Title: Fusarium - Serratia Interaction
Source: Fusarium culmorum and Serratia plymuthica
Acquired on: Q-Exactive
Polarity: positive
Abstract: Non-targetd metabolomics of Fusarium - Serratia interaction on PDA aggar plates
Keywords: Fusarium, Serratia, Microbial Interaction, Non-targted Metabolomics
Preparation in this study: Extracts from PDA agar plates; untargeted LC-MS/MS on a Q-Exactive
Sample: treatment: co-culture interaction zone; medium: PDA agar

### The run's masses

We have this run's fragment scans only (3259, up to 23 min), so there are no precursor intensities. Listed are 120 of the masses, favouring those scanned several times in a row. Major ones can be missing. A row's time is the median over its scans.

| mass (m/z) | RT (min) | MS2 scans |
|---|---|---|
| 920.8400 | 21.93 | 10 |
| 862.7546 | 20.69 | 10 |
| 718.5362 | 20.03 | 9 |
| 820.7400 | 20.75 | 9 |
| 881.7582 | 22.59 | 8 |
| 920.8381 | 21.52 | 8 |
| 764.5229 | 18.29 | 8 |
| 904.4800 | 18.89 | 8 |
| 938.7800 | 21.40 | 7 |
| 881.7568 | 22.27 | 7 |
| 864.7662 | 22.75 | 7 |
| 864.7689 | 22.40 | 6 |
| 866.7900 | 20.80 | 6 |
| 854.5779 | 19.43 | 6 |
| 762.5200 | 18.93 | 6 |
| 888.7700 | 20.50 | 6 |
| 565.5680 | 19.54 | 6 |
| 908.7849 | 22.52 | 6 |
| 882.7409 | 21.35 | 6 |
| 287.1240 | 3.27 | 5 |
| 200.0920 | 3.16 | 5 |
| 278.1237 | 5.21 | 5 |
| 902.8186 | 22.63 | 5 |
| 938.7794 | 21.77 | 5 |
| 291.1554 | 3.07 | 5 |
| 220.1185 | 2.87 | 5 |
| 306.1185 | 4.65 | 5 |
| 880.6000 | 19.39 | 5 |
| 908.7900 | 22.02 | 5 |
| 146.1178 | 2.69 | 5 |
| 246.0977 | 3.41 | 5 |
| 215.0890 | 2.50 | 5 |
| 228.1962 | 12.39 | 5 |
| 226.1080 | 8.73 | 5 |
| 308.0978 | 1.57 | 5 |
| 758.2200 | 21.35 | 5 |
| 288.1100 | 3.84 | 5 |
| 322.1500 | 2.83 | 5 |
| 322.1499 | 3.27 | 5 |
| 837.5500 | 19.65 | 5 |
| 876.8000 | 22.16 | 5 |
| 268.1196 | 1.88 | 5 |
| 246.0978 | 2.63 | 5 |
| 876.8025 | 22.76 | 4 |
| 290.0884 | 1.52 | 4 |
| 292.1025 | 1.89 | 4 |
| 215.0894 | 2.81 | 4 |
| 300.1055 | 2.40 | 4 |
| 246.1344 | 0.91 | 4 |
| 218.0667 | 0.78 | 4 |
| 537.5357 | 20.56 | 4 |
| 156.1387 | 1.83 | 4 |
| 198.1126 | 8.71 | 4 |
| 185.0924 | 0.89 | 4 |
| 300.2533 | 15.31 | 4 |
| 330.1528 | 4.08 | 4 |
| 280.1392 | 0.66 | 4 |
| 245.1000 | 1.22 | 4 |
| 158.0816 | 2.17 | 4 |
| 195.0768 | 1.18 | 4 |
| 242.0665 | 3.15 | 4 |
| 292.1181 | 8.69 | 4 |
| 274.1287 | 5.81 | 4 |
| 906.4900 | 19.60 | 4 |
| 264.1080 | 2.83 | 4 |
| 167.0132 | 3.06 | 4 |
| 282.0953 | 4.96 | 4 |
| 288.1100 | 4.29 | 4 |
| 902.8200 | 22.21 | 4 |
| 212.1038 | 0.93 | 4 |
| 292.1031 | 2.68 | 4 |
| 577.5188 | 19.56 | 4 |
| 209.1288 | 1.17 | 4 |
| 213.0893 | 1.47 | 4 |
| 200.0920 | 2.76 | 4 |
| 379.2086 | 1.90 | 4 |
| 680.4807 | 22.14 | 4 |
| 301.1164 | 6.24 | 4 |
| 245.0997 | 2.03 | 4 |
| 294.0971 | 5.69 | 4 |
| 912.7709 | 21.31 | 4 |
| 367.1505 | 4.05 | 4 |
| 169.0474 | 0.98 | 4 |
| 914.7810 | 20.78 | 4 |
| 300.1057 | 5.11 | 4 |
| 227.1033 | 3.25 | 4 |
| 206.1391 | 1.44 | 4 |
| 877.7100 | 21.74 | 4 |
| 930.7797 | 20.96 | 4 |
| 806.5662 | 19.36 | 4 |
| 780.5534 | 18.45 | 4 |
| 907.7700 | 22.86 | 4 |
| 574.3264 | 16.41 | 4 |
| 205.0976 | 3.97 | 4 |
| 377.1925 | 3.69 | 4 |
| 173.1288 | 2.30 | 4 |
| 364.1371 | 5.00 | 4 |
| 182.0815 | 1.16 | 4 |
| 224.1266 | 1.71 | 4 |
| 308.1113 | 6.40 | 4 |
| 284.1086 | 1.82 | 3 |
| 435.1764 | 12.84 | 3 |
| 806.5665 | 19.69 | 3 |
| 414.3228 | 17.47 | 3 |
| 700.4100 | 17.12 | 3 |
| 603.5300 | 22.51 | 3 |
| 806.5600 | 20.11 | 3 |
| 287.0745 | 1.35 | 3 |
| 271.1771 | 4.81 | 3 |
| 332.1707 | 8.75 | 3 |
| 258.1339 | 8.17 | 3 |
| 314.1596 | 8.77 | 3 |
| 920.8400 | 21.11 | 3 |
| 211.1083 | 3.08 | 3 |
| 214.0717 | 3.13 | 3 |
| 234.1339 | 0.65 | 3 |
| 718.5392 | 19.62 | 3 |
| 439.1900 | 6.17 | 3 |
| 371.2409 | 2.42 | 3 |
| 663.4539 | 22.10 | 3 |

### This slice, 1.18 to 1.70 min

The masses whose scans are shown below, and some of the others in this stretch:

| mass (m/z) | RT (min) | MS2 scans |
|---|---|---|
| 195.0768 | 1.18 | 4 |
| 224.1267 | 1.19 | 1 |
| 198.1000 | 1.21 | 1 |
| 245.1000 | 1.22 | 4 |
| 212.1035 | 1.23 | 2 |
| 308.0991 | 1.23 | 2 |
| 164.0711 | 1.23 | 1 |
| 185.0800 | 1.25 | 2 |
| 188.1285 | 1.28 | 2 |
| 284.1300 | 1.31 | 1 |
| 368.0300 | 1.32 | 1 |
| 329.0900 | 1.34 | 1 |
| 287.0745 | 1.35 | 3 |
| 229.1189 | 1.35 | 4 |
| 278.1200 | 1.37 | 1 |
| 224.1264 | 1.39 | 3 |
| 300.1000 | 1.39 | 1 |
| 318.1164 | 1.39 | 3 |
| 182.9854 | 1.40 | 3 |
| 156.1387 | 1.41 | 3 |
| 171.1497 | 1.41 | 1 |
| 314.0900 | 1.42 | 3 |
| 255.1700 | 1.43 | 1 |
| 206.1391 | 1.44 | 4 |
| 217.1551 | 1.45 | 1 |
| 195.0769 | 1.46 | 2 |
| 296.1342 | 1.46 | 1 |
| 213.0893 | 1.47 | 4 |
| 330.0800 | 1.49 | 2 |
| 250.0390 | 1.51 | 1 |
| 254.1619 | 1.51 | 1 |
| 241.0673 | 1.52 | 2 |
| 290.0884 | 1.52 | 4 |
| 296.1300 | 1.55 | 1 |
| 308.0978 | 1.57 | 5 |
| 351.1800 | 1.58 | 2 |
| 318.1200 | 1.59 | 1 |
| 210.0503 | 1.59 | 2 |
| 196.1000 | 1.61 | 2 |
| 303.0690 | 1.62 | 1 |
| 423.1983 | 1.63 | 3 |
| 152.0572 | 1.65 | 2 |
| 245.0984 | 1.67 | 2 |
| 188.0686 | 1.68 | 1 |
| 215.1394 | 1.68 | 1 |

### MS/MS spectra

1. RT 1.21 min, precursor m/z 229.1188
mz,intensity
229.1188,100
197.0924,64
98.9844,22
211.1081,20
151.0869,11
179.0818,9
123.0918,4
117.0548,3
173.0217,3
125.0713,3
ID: Likely formula C10H16N2O4 ([M+H]+, ion C10H17N2O4+). Estimated probability 0.86.
Peaks:
  m/z 117.0548 C5H9O3+
  m/z 123.0918 C7H11N2+
  m/z 125.0713 C6H9N2O+
  m/z 151.0869 C8H11N2O+ (C2H6O3 lost)
  m/z 179.0818 C9H11N2O2+
  m/z 197.0924 C9H13N2O3+ (CH4O lost)
  m/z 211.1081 C10H15N2O3+ (H2O lost)
  m/z 229.1188 C10H17N2O4+ precursor

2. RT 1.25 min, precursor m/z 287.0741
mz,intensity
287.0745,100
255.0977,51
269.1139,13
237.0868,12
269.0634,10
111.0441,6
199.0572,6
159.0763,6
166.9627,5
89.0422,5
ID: Likely formula C10H16O8 ([M+Na]+, ion C10H16NaO8+).

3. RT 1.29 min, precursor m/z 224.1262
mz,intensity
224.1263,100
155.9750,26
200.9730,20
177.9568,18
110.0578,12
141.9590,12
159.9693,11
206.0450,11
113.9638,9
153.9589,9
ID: Ion formula probably C10H19NNaO3+. This ion alone may not settle the call.

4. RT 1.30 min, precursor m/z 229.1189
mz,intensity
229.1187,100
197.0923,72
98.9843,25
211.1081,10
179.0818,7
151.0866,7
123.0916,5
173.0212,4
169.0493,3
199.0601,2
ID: Likely formula C10H16N2O4 ([M+H]+, ion C10H17N2O4+). Estimated probability 0.86.
Peaks:
  m/z 123.0916 C7H11N2+
  m/z 151.0866 C8H11N2O+ (C2H6O3 lost)
  m/z 179.0818 C9H11N2O2+
  m/z 197.0923 C9H13N2O3+ (CH4O lost)
  m/z 211.1081 C10H15N2O3+ (H2O lost)
  m/z 229.1187 C10H17N2O4+ precursor

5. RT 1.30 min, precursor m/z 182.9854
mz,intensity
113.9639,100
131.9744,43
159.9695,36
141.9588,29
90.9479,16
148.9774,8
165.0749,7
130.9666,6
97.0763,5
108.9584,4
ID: Likely inorganic or metal-containing ion. Estimated probability 0.80.

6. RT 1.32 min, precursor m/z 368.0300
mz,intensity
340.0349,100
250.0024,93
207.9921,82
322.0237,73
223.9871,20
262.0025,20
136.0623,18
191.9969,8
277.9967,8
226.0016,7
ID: Precursor loses CO to 340.0349, CH2O2 to 322.0237. Formula: undetermined. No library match.

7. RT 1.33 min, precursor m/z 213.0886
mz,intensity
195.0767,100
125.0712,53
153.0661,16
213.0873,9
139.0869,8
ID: Tentatively O=C(O)CC1NC(=O)C2CCCN2C1=O or a related isomer (C9H12N2O4, [M+H]+). Estimated probability 0.57.
Peaks:
  m/z 125.0712 C6H9N2O+ (C3H4O3 lost)
  m/z 139.0869 C7H11N2O+ (C2H2O3 lost)
  m/z 153.0661 C7H9N2O2+ (C2H4O2 lost)
  m/z 195.0767 C9H11N2O3+ (H2O lost)
  m/z 213.0873 C9H13N2O4+ precursor

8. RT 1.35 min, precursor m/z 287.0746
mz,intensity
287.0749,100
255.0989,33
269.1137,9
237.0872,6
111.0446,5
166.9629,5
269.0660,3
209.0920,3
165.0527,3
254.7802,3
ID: Likely formula C10H16O8 ([M+Na]+, ion C10H16NaO8+).

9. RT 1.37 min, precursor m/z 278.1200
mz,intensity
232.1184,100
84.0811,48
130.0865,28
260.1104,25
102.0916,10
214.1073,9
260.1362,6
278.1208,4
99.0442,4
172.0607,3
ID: Precursor loses H2O to 260.1104. Small ions: 84.0811 C5H10N+. Possible markers: 84.0811 (lysine or pipecolate immonium). Formula: undetermined. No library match.

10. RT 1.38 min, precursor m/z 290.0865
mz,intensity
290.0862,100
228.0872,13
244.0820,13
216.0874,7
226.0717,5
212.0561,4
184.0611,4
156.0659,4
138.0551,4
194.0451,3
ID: Ion formula probably C11H16NO8+. Estimated probability 0.79.
Peaks:
  m/z 138.0551 C7H8NO2+
  m/z 156.0659 C7H10NO3+
  m/z 184.0611 C8H10NO4+
  m/z 194.0451 C9H8NO4+
  m/z 212.0561 C9H10NO5+ (C2H6O3 lost)
  m/z 216.0874 C9H14NO5+ (C2H2O3 lost)
  m/z 226.0717 C10H12NO5+ (CH2O2 + H2O lost)
  m/z 228.0872 C10H14NO5+ (CH2O3 lost)
  m/z 244.0820 C10H14NO6+ (CH2O2 lost)
  m/z 290.0862 C11H16NO8+ precursor

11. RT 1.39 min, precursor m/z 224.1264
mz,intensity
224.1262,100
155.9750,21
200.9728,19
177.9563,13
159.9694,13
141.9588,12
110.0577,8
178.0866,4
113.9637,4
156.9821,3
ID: Ion formula probably C10H19NNaO3+. This ion alone may not settle the call.

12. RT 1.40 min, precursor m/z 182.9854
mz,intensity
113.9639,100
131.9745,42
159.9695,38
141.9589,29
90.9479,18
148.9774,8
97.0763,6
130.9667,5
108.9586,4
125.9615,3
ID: Likely inorganic or metal-containing ion. Estimated probability 0.80.

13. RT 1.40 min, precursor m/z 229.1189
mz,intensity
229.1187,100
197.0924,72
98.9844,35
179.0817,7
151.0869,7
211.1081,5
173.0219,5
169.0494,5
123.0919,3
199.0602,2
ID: Likely formula C10H16N2O4 ([M+H]+, ion C10H17N2O4+). Estimated probability 0.86.
Peaks:
  m/z 123.0919 C7H11N2+
  m/z 151.0869 C8H11N2O+ (C2H6O3 lost)
  m/z 169.0494 C8H9O4+ (C2H8N2 lost)
  m/z 179.0817 C9H11N2O2+
  m/z 197.0924 C9H13N2O3+ (CH4O lost)
  m/z 211.1081 C10H15N2O3+ (H2O lost)
  m/z 229.1187 C10H17N2O4+ precursor

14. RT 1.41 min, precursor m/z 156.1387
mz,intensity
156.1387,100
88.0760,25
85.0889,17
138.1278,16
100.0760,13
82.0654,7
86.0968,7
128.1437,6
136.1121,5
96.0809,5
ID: The ion is C9H18NO+. Estimated probability 0.99.
Peaks:
  m/z 82.0654 C5H8N+ (C4H10O lost)
  m/z 86.0968 C5H12N+ (C4H6O lost)
  m/z 88.0760 C4H10NO+ (C5H8 lost)
  m/z 96.0809 C6H10N+ (C3H8O lost)
  m/z 100.0760 C5H10NO+ (C4H8 lost)
  m/z 128.1437 C8H18N+ (CO lost)
  m/z 138.1278 C9H16N+ (H2O lost)
  m/z 156.1387 C9H18NO+ precursor

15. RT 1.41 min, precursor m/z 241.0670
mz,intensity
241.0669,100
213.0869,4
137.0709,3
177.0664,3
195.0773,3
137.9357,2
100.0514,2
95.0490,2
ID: Ion formula probably C9H14NaO6+. A better scan would help confirm this.

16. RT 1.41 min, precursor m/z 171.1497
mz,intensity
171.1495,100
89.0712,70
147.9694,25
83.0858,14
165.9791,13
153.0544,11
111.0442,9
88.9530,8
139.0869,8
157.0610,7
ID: Ion formula probably C9H19N2O+. Estimated probability 0.60.
Peaks:
  m/z 83.0858 C6H11+ (C3H8N2O lost)
  m/z 89.0712 C3H9N2O+ (C6H10 lost)
  m/z 171.1495 C9H19N2O+ precursor

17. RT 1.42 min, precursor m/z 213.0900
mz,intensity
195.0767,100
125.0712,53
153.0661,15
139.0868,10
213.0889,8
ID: Ion formula probably C9H13N2O4+. Estimated probability 0.82.
Peaks:
  m/z 125.0712 C6H9N2O+ (C3H4O3 lost)
  m/z 139.0868 C7H11N2O+ (C2H2O3 lost)
  m/z 153.0661 C7H9N2O2+ (C2H4O2 lost)
  m/z 195.0767 C9H11N2O3+ (H2O lost)
  m/z 213.0889 C9H13N2O4+ precursor

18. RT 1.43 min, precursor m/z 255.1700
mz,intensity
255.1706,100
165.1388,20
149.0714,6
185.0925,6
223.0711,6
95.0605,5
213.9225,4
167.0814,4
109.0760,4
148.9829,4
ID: Ion formula probably C13H23N2O3+. This ion alone may not settle the call. Estimated probability 0.59.
Peaks:
  m/z 95.0605 C5H7N2+
  m/z 109.0760 C6H9N2+
  m/z 165.1388 C10H17N2+ (C3H6O3 lost)
  m/z 167.0814 C8H11N2O2+ (C5H12O lost)
  m/z 185.0925 C8H13N2O3+ (C5H10 lost)
  m/z 255.1706 C13H23N2O3+ precursor

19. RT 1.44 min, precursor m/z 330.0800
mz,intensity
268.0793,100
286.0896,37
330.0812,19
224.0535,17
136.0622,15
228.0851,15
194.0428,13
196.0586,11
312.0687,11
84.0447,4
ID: Likely formula C11H17NO9 ([M+Na]+, ion C11H17NNaO9+). Estimated probability 0.89.
Peaks:
  m/z 194.0428 C7H9NNaO4+
  m/z 196.0586 C7H11NNaO4+
  m/z 224.0535 C8H11NNaO5+
  m/z 228.0851 C8H15NNaO5+
  m/z 268.0793 C10H15NNaO6+ (CH2O3 lost)
  m/z 286.0896 C10H17NNaO7+ (CO2 lost)
  m/z 312.0687 C11H15NNaO8+ (H2O lost)
  m/z 330.0812 C11H17NNaO9+ precursor

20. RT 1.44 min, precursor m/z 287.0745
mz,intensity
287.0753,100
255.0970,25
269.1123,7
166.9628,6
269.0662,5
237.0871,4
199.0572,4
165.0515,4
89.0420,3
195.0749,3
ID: Likely formula C10H16O8 ([M+Na]+, ion C10H16NaO8+).

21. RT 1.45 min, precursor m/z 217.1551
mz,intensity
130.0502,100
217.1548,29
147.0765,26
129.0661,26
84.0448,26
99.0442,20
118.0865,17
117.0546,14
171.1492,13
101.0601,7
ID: Likely formula C10H20N2O3 ([M+H]+, ion C10H21N2O3+). Estimated probability 0.95. Class: Carboxylic acids and derivatives.
Peaks:
  m/z 84.0448 C4H6NO+
  m/z 99.0442 C5H7O2+
  m/z 101.0601 C5H9O2+
  m/z 117.0546 C5H9O3+
  m/z 118.0865 C5H12NO2+ (C5H9NO lost)
  m/z 129.0661 C5H9N2O2+ (C5H12O lost)
  m/z 130.0502 C5H8NO3+ (C5H13N lost)
  m/z 147.0765 C5H11N2O3+ (C5H10 lost)
  m/z 171.1492 C9H19N2O+ (CH2O2 lost)
  m/z 217.1548 C10H21N2O3+ precursor

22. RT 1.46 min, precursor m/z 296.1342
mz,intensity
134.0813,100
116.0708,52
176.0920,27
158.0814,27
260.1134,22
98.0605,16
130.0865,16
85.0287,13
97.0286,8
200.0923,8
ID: Likely formula C11H21NO8 ([M+H]+, ion C11H22NO8+). Estimated probability 0.98.
Peaks:
  m/z 85.0287 C4H5O2+
  m/z 97.0286 C5H5O2+
  m/z 98.0605 C5H8NO+
  m/z 116.0708 C5H10NO2+
  m/z 130.0865 C6H12NO2+
  m/z 134.0813 C5H12NO3+
  m/z 158.0814 C7H12NO3+
  m/z 176.0920 C7H14NO4+
  m/z 200.0923 C9H14NO4+
  m/z 260.1134 C11H18NO6+ (2 H2O lost)

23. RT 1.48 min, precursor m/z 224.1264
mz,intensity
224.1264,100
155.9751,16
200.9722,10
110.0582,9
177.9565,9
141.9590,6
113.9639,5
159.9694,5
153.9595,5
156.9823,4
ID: Ion formula probably C10H19NNaO3+. This ion alone may not settle the call.

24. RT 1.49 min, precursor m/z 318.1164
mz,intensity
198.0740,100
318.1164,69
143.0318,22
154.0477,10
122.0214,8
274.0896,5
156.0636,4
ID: Comes out with scan 22, and the two masses fit one molecule, C11H21NO8, as [M+H]+ there and [M+Na]+ here. That would make the ion C11H21NNaO8+.
Peaks:
  m/z 122.0214 C4H5NNaO2+
  m/z 143.0318 C4H8NaO4+
  m/z 154.0477 C5H9NNaO3+
  m/z 198.0740 C7H13NNaO4+
  m/z 274.0896 C9H17NNaO7+ (C2H4O lost)
  m/z 318.1164 C11H21NNaO8+ precursor

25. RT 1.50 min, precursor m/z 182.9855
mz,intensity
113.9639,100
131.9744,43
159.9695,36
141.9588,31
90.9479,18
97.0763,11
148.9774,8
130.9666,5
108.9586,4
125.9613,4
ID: Likely inorganic or metal-containing ion. Estimated probability 0.80.

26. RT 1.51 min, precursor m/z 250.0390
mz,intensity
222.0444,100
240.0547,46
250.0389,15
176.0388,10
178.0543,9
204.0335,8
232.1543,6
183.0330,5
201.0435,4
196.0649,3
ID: Reads as calcium adduct ion (CaC10H12NO4+). Estimated probability 0.94.

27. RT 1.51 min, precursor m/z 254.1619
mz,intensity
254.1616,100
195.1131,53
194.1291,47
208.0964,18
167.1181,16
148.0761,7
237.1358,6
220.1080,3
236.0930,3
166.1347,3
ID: Tentatively Verpacamide A, NC(N)=NCCCC1NC(=O)C2CCCN2C1=O or a related isomer (C11H19N5O2, [M+H]+). Estimated probability 0.57. Class: Carboxylic acids and derivatives.
Peaks:
  m/z 148.0761 C9H10NO+
  m/z 166.1347 C9H16N3+ (C2H4N2O2 lost)
  m/z 167.1181 C9H15N2O+ (C2H5N3O lost)
  m/z 194.1291 C10H16N3O+ (CH4N2O lost)
  m/z 195.1131 C10H15N2O2+ (CH5N3 lost)
  m/z 208.0964 C9H12N4O2+•
  m/z 237.1358 C11H17N4O2+ (NH3 lost)
  m/z 254.1616 C11H20N5O2+ precursor

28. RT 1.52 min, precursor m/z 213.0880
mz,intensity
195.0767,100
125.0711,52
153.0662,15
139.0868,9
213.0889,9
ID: Tentatively O=C(O)CC1NC(=O)C2CCCN2C1=O or a related isomer (C9H12N2O4, [M+H]+). Estimated probability 0.57. Class: Carboxylic acids and derivatives.
Peaks:
  m/z 125.0711 C6H9N2O+ (C3H4O3 lost)
  m/z 139.0868 C7H11N2O+ (C2H2O3 lost)
  m/z 153.0662 C7H9N2O2+ (C2H4O2 lost)
  m/z 195.0767 C9H11N2O3+ (H2O lost)
  m/z 213.0889 C9H13N2O4+ precursor

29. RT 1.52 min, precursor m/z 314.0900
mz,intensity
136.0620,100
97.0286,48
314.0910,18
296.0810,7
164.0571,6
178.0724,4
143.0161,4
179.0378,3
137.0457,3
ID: Ion formula probably C14H12N5O4+. Estimated probability 0.65.
Peaks:
  m/z 97.0286 C5H5O2+
  m/z 136.0620 C5H6N5+
  m/z 164.0571 C6H6N5O+
  m/z 178.0724 C7H8N5O+
  m/z 314.0910 C14H12N5O4+ precursor

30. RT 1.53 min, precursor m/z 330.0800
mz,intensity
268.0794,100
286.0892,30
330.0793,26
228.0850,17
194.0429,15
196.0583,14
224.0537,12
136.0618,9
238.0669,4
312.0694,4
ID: Likely formula C11H17NO9 ([M+Na]+, ion C11H17NNaO9+). Estimated probability 0.90.
Peaks:
  m/z 194.0429 C7H9NNaO4+
  m/z 196.0583 C7H11NNaO4+
  m/z 224.0537 C8H11NNaO5+
  m/z 228.0850 C8H15NNaO5+
  m/z 268.0794 C10H15NNaO6+ (CH2O3 lost)
  m/z 286.0892 C10H17NNaO7+ (CO2 lost)
  m/z 330.0793 C11H17NNaO9+ precursor

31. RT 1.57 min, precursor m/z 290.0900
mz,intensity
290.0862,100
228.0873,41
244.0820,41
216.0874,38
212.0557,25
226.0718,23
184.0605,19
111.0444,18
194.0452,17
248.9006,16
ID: Formula: undetermined. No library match.

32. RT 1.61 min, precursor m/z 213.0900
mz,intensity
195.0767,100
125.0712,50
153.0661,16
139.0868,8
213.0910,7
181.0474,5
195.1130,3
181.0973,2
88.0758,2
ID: Ion formula probably C9H13N2O4+. Estimated probability 0.82.
Peaks:
  m/z 125.0712 C6H9N2O+ (C3H4O3 lost)
  m/z 139.0868 C7H11N2O+ (C2H2O3 lost)
  m/z 153.0661 C7H9N2O2+ (C2H4O2 lost)
  m/z 195.0767 C9H11N2O3+ (H2O lost)

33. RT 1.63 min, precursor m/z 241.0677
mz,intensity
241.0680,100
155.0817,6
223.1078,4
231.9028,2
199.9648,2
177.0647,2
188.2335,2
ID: Ion formula probably C9H14NaO6+. This ion alone may not settle the call.

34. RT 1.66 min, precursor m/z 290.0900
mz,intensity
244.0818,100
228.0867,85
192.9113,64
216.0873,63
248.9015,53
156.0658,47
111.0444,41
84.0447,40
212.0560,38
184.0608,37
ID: Small ions: 84.0447 C4H6NO+. Possible markers: 84.0447 (glutamate or glutamine fragment). Formula: undetermined. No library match.

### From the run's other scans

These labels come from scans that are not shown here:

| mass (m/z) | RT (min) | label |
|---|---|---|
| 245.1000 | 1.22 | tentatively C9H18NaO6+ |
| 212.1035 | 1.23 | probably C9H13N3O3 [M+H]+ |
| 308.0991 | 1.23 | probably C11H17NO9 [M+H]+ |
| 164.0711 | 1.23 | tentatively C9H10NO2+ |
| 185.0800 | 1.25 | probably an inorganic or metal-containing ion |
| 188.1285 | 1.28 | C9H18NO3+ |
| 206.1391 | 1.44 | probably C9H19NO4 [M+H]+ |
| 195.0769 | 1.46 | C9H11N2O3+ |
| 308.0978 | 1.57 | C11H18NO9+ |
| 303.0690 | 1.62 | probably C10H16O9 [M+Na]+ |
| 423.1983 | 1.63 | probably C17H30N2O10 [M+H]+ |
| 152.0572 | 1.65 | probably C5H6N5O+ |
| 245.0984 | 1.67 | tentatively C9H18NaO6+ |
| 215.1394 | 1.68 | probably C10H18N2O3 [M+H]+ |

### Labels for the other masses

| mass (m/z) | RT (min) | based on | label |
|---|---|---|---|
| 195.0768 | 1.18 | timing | probably [M+H-NH3]+ of the molecule that gives 212.1035 (C9H13N3O3) |
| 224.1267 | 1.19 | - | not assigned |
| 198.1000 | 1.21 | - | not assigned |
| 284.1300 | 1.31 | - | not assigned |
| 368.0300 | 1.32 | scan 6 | not assigned |
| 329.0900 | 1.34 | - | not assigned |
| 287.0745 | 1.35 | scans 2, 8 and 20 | probably C10H16O8 [M+Na]+ |
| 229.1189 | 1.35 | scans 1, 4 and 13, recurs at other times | probably C10H16N2O4 [M+H]+ (perhaps background, or a peak's tail) |
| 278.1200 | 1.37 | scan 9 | not assigned |
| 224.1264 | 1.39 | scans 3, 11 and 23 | tentatively C10H19NNaO3+ |
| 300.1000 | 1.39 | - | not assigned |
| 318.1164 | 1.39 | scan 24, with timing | probably [M+Na]+ of the molecule that gives 296.1342 (C11H21NO8) |
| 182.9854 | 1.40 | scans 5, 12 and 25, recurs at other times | probably an inorganic or metal-containing ion (perhaps background, or a peak's tail) |
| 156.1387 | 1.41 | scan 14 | C9H18NO+ |
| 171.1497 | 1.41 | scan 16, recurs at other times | tentatively C9H19N2O+ (perhaps background, or a peak's tail) |
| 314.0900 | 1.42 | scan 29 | tentatively C14H12N5O4+ |
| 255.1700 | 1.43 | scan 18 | tentatively C13H23N2O3+ |
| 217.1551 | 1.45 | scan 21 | probably C10H20N2O3 [M+H]+ |
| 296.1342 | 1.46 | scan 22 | probably C11H21NO8 [M+H]+ |
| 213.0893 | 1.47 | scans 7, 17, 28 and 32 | tentatively O=C(O)CC1NC(=O)C2CCCN2C1=O or an isomer, C9H12N2O4 [M+H]+ |
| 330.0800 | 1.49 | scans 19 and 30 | probably C11H17NO9 [M+Na]+ |
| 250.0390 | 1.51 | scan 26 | probably a calcium adduct ion |
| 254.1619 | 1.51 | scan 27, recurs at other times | tentatively Verpacamide A or an isomer, C11H19N5O2 [M+H]+ (perhaps background, or a peak's tail) |
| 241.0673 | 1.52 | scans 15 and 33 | tentatively C9H14NaO6+ |
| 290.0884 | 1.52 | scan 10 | tentatively C11H16NO8+ |
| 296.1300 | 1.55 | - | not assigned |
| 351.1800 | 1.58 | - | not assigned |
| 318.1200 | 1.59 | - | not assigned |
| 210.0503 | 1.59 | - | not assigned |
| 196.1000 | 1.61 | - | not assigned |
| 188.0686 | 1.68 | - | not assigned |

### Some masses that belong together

- At 1.23 min, 2 masses probably come from one molecule, C9H13N3O3: 212.1035 [M+H]+ and 195.0768 [M+H-NH3]+.
- At 1.46 min, 2 masses probably come from one molecule, C11H21NO8: 296.1342 [M+H]+ and 318.1164 [M+Na]+.